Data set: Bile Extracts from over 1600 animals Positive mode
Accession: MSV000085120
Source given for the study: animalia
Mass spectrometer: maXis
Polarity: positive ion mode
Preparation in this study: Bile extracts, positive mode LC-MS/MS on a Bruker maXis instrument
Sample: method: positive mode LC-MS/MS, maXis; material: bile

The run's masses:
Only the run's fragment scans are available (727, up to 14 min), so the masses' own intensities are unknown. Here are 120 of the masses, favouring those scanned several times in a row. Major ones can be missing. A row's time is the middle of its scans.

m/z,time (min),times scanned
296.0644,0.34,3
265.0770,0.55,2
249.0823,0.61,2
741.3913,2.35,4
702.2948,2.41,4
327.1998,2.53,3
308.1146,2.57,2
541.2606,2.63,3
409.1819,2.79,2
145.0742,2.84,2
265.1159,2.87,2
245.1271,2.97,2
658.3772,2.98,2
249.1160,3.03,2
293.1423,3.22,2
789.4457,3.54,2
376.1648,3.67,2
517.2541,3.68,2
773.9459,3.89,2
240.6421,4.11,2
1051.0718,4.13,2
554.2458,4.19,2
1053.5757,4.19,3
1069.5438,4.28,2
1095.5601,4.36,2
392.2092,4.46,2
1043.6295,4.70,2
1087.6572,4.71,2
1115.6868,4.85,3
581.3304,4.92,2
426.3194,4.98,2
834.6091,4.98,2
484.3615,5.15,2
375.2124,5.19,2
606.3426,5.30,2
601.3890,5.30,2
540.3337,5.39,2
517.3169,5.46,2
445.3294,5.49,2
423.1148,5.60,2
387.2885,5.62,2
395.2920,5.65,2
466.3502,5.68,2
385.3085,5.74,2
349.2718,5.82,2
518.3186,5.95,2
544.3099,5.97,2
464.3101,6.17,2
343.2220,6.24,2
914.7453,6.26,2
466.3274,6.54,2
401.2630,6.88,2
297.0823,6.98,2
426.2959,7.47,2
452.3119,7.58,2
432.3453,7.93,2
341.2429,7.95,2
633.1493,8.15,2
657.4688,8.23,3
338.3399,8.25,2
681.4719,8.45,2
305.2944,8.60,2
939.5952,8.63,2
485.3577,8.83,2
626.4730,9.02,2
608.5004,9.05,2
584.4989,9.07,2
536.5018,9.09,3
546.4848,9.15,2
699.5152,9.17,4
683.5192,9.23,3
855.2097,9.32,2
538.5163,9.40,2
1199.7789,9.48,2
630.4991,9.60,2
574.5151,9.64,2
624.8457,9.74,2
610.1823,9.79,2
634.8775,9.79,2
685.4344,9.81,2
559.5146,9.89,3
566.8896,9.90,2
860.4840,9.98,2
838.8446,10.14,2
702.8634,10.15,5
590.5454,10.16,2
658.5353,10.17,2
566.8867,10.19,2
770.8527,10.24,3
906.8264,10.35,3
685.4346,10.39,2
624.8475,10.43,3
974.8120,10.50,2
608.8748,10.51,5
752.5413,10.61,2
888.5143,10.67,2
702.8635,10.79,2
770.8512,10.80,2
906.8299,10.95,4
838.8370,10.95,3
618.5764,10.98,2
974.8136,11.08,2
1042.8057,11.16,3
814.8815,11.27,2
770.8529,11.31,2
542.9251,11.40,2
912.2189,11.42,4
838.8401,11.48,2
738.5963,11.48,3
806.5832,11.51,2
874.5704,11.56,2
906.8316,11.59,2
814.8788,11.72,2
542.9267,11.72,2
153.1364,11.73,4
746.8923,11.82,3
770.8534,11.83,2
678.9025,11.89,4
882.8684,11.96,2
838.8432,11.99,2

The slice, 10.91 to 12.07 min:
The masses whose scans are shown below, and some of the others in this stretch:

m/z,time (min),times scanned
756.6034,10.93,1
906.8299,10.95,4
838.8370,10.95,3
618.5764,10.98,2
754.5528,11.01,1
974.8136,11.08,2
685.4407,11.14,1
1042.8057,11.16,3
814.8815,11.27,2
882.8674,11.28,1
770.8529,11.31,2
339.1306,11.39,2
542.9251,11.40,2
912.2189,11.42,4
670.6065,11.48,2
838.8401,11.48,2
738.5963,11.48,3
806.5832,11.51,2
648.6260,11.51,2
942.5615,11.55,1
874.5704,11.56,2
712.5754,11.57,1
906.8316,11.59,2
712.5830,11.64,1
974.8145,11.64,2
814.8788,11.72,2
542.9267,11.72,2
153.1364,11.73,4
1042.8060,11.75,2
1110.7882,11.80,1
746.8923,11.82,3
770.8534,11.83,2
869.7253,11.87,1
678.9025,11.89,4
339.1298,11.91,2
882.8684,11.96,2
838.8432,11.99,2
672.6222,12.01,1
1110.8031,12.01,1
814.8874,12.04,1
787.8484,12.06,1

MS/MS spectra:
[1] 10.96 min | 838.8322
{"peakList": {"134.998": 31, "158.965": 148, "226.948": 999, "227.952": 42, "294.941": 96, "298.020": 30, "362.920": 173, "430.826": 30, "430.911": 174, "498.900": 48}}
Probably not a sample metabolite as such: salt cluster ion, C12H8O20F6Na11+.

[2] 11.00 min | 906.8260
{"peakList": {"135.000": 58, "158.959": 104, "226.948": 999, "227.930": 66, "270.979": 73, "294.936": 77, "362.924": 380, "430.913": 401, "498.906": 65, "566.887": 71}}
Likely salt cluster ion.

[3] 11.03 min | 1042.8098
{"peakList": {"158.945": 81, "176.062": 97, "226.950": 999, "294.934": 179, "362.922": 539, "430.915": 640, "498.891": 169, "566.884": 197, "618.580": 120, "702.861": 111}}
Probably not a sample metabolite as such: salt cluster ion, C15H11O26F6Na14+.

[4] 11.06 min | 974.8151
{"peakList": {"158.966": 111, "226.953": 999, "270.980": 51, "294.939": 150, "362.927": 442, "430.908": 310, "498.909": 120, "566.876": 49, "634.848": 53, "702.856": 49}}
Best ion formula, uncertain: C63H108NO6+. A better scan would help confirm this. Some main peaks are unassigned, so the spectrum may be mixed.

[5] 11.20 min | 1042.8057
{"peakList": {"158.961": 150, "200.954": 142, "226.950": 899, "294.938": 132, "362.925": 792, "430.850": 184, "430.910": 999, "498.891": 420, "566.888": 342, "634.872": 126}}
Likely salt cluster ion.

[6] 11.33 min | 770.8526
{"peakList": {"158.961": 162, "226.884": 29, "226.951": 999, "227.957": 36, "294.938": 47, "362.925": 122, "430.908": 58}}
Likely salt cluster ion.

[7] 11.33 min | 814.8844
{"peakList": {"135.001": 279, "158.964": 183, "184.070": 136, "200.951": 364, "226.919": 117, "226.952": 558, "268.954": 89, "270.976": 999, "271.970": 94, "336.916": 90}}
Probably not a sample metabolite as such: salt cluster ion, C12H21N2O22PNa7K2+.

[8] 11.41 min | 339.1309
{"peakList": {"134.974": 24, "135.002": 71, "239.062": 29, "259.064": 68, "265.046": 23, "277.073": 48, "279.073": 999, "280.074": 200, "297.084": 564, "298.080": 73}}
Best ion formula, uncertain: C17H18F3N2O2+.
Annotated peaks:
297.084 C14H12F3N2O2+ (loss of C3H6)
279.073 C14H10F3N2O+ (loss of C3H8O)
259.064 C14H9F2N2O+
Candidates for C17H17F3N2O2 [M+H]+, with the chance of each:
Cc1c(Nc2ncccc2C(=O)OC(C)C)cccc1C(F)(F)F: 24%
not listed: 76%

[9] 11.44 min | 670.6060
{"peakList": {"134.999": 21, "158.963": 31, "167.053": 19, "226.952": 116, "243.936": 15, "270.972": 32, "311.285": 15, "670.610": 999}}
Ion formula C42H81NNaO3+; adduct and structure open. Another ion of the same compound would help confirm this.

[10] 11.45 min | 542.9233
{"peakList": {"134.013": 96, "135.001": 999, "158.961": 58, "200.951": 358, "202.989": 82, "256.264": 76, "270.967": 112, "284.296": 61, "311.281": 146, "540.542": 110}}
Likely inorganic or metal-containing ion. A better scan would help confirm this.

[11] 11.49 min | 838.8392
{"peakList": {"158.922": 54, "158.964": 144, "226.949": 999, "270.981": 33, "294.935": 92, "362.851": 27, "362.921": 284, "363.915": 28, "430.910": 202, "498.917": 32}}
Likely salt cluster ion.

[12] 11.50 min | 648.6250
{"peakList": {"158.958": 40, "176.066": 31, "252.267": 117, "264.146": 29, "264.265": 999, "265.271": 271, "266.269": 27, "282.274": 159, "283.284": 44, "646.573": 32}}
The fragments point to ceramide: Cer 18:1;O2/24:1, C42H81NO3, [M+H]+. Double-bond positions are not determined.
Annotated peaks:
282.274 C18H36NO+
264.265 C18H34N+
252.267 C17H34N+

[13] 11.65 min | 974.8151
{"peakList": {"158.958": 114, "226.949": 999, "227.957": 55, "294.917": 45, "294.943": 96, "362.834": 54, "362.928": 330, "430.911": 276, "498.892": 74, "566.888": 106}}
Likely salt cluster ion.

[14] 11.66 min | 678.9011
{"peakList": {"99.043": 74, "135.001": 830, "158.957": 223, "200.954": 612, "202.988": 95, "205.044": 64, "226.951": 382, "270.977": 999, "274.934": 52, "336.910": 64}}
Likely inorganic or metal-containing ion.

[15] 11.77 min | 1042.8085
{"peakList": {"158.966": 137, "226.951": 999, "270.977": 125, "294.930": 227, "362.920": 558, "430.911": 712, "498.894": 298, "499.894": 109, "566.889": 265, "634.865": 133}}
Probably not a sample metabolite as such: salt cluster ion, C15H13O28F3Na15+.

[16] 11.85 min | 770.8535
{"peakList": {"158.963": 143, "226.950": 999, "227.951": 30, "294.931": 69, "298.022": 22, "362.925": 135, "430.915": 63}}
Likely salt cluster ion. A better scan would help confirm this.

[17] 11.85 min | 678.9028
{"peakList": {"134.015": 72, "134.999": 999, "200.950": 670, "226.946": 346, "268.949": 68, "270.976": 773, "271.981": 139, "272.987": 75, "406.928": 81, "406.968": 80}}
Likely inorganic or metal-containing ion.

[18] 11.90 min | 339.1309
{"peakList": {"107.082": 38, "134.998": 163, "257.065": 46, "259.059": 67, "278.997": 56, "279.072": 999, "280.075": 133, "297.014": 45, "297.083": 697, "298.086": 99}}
Best ion formula, uncertain: C17H18F3N2O2+.
Annotated peaks:
297.083 C14H12F3N2O2+ (loss of C3H6)
279.072 C14H10F3N2O+ (loss of C3H8O)
Candidates for C17H17F3N2O2 [M+H]+, with the chance of each:
Cc1c(Nc2ncccc2C(=O)OC(C)C)cccc1C(F)(F)F: 23%
not listed: 77%

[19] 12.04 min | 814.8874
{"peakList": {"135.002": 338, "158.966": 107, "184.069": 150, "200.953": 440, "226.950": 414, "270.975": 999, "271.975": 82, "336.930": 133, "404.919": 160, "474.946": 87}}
Probably not a sample metabolite as such: salt cluster ion, C12H21N2O22PNa7K2+.

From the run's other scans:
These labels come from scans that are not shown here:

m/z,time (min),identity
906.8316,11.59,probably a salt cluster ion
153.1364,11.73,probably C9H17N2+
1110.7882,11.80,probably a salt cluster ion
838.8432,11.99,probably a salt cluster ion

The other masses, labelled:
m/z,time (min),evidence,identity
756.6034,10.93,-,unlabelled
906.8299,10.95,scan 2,probably a salt cluster ion
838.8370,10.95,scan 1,probably a salt cluster ion
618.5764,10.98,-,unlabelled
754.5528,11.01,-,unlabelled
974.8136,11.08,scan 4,tentatively C63H108NO6+ (the spectrum may be mixed)
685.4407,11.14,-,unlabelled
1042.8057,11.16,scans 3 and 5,probably a salt cluster ion
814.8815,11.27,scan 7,probably a salt cluster ion
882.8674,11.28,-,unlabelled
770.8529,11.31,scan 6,probably a salt cluster ion
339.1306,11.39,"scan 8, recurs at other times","tentatively C17H18F3N2O2+ (perhaps background, or a peak's tail)"
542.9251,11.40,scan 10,probably an inorganic or metal-containing ion
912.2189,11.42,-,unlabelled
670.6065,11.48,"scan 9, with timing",probably [M+Na]+ of the molecule that gives 648.6260 (Cer 18:1;O2/24:1)
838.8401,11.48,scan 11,probably a salt cluster ion
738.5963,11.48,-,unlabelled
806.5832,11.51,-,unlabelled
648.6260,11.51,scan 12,"Cer 18:1;O2/24:1, C42H81NO3 [M+H]+"
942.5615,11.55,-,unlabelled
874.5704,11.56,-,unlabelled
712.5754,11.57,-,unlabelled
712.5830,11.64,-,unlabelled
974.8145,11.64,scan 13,probably a salt cluster ion
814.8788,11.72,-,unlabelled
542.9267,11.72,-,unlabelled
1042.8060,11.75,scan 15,probably a salt cluster ion
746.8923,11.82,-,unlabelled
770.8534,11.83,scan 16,probably a salt cluster ion
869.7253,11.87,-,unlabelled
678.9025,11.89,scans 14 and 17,probably an inorganic or metal-containing ion
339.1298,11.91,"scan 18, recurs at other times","tentatively C17H18F3N2O2+ (perhaps background, or a peak's tail)"
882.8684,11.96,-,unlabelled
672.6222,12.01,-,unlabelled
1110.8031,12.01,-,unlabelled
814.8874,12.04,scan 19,probably a salt cluster ion
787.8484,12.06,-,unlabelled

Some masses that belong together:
- At 11.51 min, 2 masses probably come from one molecule, Cer 18:1;O2/24:1 (C42H81NO3): 648.6260 [M+H]+ and 670.6065 [M+Na]+.